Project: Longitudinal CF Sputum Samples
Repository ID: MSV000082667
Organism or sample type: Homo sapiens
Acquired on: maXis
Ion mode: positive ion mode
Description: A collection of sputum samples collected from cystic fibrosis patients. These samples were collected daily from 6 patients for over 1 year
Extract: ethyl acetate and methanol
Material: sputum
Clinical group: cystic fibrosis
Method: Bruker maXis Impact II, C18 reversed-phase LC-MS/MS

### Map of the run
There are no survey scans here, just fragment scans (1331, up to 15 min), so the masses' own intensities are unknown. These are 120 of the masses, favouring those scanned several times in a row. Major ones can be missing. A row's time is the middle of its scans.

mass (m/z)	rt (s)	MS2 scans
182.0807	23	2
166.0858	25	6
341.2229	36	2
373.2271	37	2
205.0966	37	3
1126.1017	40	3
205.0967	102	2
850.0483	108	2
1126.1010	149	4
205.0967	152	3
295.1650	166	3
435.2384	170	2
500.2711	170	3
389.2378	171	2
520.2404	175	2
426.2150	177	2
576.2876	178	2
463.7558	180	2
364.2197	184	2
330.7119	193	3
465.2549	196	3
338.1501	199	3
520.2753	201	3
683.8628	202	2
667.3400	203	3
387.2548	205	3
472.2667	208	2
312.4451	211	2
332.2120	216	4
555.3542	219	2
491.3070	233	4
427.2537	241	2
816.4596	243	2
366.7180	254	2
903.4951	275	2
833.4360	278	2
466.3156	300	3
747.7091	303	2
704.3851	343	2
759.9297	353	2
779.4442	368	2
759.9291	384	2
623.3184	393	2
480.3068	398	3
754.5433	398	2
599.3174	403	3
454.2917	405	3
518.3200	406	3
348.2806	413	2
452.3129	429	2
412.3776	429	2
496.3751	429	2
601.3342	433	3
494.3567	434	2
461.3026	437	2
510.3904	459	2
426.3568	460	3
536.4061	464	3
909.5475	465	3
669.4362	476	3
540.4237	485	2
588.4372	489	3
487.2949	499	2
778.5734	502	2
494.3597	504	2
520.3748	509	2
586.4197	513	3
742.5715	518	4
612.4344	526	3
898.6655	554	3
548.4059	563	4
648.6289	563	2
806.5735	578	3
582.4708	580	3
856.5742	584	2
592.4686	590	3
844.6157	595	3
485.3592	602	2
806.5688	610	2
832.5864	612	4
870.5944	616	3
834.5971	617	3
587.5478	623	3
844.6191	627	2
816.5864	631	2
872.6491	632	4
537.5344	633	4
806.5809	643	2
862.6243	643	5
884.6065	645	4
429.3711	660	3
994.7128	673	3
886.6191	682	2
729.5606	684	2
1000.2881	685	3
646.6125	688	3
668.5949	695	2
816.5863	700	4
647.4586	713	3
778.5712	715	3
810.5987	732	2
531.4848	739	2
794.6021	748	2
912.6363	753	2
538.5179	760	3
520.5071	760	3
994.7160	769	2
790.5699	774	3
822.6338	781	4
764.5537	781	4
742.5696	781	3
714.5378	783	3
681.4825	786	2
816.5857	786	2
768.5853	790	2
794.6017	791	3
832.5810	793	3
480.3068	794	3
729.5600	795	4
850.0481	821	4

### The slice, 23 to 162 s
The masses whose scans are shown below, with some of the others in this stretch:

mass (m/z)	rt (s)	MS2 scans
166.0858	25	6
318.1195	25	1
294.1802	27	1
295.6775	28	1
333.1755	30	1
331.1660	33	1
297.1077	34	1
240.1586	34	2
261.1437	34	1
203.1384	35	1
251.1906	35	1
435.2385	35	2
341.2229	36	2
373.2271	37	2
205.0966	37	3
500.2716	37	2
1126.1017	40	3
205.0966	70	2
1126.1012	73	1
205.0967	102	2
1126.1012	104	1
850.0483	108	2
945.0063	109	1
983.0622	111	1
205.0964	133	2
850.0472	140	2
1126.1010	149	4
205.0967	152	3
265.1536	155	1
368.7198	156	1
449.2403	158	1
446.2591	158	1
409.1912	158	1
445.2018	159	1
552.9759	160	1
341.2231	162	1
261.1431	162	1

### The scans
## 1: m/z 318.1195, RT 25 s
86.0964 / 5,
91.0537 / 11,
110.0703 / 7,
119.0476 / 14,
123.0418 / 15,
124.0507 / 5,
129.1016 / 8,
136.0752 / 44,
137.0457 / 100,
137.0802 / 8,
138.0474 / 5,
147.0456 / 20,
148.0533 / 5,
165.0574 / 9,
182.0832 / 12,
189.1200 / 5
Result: Low-mass fragments fit 137.0457 C5H5N4O+, 136.0752 C8H10NO+, 129.1016 C6H13N2O+, 91.0537 C7H7+, 86.0964 C5H12N+. Commonly read as 136.0752 (tyrosine immonium), though other structures fit.

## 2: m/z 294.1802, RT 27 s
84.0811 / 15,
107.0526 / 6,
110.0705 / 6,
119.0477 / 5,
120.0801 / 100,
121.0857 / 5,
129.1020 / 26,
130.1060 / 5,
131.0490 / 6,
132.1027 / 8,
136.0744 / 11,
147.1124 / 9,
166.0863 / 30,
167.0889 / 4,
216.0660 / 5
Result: Ion C15H24N3O3+, likely [M+H]+ of C15H23N3O3; structure open. (p = 0.74). Likely class: Carboxylic acids and derivatives.
Structure candidates for C15H23N3O3 [M+H]+, most likely first: phenylalanyllysine, NCCCCC(NC(=O)C(N)Cc1ccccc1)C(=O)O (11%); Lysylphenylalanine, NCCCCC(N)C(=O)NC(Cc1ccccc1)C(=O)O (9%); something else (80%)
Peak assignments: 84.0811: C5H10N+; 110.0705: C5H8N3+; 120.0801: C8H10N+; 129.1020: C6H13N2O+; 131.0490: C9H7O+; 136.0744: C8H10NO+; 147.1124: C6H15N2O2+; 166.0863: C9H12NO2+

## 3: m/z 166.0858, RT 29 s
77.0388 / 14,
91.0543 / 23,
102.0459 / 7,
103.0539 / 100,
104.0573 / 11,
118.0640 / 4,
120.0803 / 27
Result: Phenylalanine, C9H11NO2, [M+H]+, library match (level 2). SMILES c1ccc(CC(N)C(=O)O)cc1. Class: Carboxylic acids and derivatives.
Peak assignments: 77.0388: C6H5+ phenyl; 91.0543: C7H7+ benzyl/tropylium; 103.0539: C8H7+ (loss of CH5NO2); 118.0640: C8H8N+ (loss of CH4O2); 120.0803: C8H10N+ phenylalanine immonium

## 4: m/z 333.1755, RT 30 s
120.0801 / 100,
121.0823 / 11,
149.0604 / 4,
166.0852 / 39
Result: Tentative composition C13H25N4O6+. The call may need more than this one scan. (p = 0.53).
Peak assignments: 120.0801: C8H10N+; 166.0852: C9H12NO2+

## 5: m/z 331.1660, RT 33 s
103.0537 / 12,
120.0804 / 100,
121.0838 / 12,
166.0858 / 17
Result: Composition C18H23N2O4+; not identified further. (p = 1.00). Likely class: Carboxylic acids and derivatives.
Peak assignments: 103.0537: C8H7+; 120.0804: C8H10N+; 166.0858: C9H12NO2+

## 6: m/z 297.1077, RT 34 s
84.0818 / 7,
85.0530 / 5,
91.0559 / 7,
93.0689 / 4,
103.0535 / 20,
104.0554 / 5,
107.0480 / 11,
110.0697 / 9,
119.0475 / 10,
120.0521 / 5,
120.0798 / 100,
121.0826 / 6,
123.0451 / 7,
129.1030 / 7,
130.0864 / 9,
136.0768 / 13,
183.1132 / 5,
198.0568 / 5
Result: Tentative composition C13H17N2O6+. The call may need more than this one scan. (p = 0.56).
Structure candidates for C13H16N2O6 [M+H]+, most likely first: NC(CC(=O)NC(Cc1ccc(O)cc1)C(=O)O)C(=O)O (28%); Aspartyltyrosine, NC(CC(=O)O)C(=O)NC(Cc1ccc(O)cc1)C(=O)O (9%); something else (63%)
Peak assignments: 93.0689: C7H9+; 103.0535: C8H7+; 107.0480: C7H7O+; 120.0798: C8H10N+; 130.0864: C6H12NO2+; 183.1132: C9H15N2O2+

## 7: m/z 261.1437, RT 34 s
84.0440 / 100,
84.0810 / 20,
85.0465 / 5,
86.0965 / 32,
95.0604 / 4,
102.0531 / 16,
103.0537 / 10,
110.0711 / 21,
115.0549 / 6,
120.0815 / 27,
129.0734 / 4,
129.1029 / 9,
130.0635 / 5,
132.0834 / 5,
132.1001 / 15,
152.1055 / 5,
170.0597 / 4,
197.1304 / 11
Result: Tentative composition C11H21N2O5+. The call may need more than this one scan. (p = 0.72).
Peak assignments: 84.0440: C4H6NO+; 84.0810: C5H10N+; 86.0965: C5H12N+; 95.0604: C5H7N2+; 103.0537: C8H7+; 129.1029: C6H13N2O+

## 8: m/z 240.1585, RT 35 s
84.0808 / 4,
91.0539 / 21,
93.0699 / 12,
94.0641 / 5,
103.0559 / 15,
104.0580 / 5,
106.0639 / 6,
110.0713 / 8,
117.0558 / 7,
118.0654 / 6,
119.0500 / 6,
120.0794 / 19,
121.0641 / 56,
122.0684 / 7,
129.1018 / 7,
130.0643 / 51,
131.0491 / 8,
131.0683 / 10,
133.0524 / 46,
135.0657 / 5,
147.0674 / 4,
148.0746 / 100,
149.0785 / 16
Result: [M+H]+, C13H21NO3, CC(C)(C)NCC(O)c1ccc(O)c(CO)c1, Salbutamol [level 2] No standard was run, so an isomer is possible. Compound class: Benzene and substituted derivatives.
Peak assignments: 91.0539: C7H7+ benzyl/tropylium; 93.0699: C7H9+; 94.0641: C6H8N+; 106.0639: C7H8N+; 118.0654: C8H8N+; 121.0641: C8H9O+; 130.0643: C9H8N+; 131.0491: C9H7O+

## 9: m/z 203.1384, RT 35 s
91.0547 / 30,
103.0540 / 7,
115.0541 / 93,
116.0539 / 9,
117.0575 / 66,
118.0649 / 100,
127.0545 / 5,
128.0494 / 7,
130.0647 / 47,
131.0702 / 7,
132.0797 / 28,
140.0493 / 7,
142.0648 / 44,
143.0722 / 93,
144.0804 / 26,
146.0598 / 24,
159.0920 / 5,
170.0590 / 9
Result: Tentatively Ala-Leu, CC(C)CC(NC(=O)C(C)N)C(=O)O or a related isomer (C9H18N2O3, [M+H]+). Some main peaks are unassigned, so the spectrum may be mixed.

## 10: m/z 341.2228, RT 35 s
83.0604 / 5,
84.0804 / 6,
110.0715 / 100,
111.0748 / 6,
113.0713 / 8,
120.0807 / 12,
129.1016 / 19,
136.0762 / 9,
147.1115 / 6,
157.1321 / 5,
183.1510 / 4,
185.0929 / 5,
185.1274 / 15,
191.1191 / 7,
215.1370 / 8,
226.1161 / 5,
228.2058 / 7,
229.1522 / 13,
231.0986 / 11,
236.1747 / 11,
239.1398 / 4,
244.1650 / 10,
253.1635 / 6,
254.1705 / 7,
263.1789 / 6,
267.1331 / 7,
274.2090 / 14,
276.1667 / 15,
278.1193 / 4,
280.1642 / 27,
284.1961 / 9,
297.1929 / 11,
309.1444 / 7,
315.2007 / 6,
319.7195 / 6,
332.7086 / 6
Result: Low-mass fragments fit 129.1016 C6H13N2O+, 120.0807 C8H10N+, 84.0804 C5H10N+.

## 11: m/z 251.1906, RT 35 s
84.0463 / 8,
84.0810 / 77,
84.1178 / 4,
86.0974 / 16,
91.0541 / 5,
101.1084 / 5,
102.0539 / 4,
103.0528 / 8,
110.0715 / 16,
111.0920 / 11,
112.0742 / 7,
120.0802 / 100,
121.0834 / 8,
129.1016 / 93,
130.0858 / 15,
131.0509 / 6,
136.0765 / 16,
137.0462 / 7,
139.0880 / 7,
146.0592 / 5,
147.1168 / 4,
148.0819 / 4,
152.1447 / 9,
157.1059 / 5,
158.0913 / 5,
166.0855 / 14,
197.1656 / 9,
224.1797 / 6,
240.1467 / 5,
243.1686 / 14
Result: Not annotated.

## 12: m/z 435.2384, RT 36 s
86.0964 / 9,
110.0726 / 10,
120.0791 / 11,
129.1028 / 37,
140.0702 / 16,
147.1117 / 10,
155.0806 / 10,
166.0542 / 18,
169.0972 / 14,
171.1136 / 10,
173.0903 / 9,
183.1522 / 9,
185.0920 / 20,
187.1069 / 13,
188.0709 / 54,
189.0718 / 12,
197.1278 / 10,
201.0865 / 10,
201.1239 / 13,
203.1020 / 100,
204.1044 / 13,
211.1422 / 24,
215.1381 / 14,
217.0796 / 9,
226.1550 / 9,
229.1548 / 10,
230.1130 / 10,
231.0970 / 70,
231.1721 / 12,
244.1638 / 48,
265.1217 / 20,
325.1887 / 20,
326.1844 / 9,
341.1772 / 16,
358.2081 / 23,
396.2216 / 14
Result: Low-mass fragments fit 169.0972 C8H13N2O2+, 140.0702 C7H10NO2+, 86.0964 C5H12N+.

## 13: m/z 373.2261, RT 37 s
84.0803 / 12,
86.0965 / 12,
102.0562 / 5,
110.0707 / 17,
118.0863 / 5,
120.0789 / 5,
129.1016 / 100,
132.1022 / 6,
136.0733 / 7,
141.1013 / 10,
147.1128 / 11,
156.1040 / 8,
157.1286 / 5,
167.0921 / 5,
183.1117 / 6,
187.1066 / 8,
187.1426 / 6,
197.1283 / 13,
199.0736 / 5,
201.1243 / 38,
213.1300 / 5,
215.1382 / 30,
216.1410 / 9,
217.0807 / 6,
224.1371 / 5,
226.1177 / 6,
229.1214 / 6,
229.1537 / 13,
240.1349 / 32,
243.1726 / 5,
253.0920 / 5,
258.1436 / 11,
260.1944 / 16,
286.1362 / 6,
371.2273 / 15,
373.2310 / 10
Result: Low-mass fragments fit 147.1128 C6H15N2O2+, 129.1016 C6H13N2O+, 118.0863 C5H12NO2+, 110.0707 C5H8N3+, 86.0965 C5H12N+, 84.0803 C5H10N+. Commonly read as 110.0707 (histidine immonium), though other structures fit.

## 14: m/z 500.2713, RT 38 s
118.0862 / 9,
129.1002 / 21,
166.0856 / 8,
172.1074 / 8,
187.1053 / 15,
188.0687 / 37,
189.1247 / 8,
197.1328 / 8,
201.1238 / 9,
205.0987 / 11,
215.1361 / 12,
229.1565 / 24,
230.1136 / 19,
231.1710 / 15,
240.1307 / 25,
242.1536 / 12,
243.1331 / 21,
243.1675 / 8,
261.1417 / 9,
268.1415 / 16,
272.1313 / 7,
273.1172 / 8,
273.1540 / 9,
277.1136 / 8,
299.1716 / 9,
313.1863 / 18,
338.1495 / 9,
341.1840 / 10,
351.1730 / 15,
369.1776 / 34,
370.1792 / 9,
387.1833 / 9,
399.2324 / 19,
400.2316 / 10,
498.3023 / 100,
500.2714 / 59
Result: Low-mass fragments fit 172.1074 C7H14N3O2+, 118.0862 C5H12NO2+.

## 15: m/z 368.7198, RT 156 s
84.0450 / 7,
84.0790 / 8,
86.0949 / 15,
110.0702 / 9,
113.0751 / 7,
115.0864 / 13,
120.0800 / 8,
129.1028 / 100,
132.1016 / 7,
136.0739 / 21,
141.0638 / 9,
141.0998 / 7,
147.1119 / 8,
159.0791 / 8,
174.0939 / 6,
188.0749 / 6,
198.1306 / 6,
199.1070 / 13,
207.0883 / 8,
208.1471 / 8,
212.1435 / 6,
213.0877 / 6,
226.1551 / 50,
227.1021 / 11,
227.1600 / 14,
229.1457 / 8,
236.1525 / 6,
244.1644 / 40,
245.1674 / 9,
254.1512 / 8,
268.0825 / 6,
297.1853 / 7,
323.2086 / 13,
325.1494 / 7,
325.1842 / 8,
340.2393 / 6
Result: Low-mass fragments fit 147.1119 C6H15N2O2+, 132.1016 C6H14NO2+, 120.0800 C8H10N+, 115.0864 C5H11N2O+.

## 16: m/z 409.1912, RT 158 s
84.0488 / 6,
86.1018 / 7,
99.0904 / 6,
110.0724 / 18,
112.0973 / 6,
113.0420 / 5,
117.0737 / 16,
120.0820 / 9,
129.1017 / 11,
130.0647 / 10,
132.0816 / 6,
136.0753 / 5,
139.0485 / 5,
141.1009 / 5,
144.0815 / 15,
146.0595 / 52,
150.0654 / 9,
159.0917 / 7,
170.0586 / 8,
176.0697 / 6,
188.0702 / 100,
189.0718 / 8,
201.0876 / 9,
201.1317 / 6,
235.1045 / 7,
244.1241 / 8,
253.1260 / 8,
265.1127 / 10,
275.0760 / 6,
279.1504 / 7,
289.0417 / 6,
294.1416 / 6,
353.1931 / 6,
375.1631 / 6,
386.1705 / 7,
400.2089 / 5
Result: Low-mass fragments fit 159.0917 C10H11N2+, 150.0654 C7H8N3O+, 136.0753 C8H10NO+, 130.0647 C9H8N+, 129.1017 C6H13N2O+.

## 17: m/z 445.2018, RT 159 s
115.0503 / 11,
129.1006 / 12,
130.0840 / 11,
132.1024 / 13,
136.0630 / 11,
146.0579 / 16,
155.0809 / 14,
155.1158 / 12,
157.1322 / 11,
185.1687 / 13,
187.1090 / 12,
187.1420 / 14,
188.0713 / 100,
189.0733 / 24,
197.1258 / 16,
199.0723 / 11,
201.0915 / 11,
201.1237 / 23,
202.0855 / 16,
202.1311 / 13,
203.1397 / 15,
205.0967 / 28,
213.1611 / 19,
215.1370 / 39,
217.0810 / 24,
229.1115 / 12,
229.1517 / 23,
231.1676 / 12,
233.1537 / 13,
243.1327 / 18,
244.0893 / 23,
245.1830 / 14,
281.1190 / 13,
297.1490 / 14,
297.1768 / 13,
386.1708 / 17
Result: Low-mass fragments fit 155.0809 C7H11N2O2+, 115.0503 C4H7N2O2+.

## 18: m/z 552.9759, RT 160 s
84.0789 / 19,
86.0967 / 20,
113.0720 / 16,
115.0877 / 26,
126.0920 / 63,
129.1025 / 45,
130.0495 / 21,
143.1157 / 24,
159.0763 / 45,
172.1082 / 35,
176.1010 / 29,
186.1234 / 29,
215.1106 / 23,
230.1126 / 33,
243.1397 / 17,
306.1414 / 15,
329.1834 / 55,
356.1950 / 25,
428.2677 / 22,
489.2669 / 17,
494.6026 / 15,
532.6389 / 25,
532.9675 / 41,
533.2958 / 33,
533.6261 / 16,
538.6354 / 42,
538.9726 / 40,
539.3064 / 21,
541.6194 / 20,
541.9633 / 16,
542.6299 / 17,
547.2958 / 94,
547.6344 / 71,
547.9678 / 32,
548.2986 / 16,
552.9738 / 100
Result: Low-mass fragments fit 159.0763 C6H11N2O3+, 130.0495 C5H8NO3+, 86.0967 C5H12N+. Commonly read as 86.0967 (leucine or isoleucine immonium), though other structures fit.

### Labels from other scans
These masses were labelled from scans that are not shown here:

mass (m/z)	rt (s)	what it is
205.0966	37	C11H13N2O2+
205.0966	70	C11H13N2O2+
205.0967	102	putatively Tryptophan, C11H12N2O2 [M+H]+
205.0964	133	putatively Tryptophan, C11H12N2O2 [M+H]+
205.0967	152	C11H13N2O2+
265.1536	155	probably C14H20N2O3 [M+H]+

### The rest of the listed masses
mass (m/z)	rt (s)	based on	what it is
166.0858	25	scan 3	putatively Phenylalanine, C9H11NO2 [M+H]+
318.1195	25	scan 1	not assigned
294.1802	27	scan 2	probably C15H23N3O3 [M+H]+
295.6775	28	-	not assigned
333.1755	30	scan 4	tentatively C13H25N4O6+
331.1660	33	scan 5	C18H23N2O4+
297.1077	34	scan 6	tentatively C13H17N2O6+
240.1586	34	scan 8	putatively Salbutamol, C13H21NO3 [M+H]+
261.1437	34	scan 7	tentatively C11H21N2O5+
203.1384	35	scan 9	tentatively Ala-Leu or an isomer, C9H18N2O3 [M+H]+ (the spectrum may be mixed)
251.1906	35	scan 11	not assigned
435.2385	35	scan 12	not assigned
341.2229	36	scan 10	not assigned
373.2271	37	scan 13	not assigned
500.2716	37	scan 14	not assigned
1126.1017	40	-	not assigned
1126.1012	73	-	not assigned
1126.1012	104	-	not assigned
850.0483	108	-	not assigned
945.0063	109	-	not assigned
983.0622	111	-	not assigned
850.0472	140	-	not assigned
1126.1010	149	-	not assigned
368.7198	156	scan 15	not assigned
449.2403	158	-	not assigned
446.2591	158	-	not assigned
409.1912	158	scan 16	not assigned
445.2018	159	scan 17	not assigned
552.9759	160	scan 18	not assigned
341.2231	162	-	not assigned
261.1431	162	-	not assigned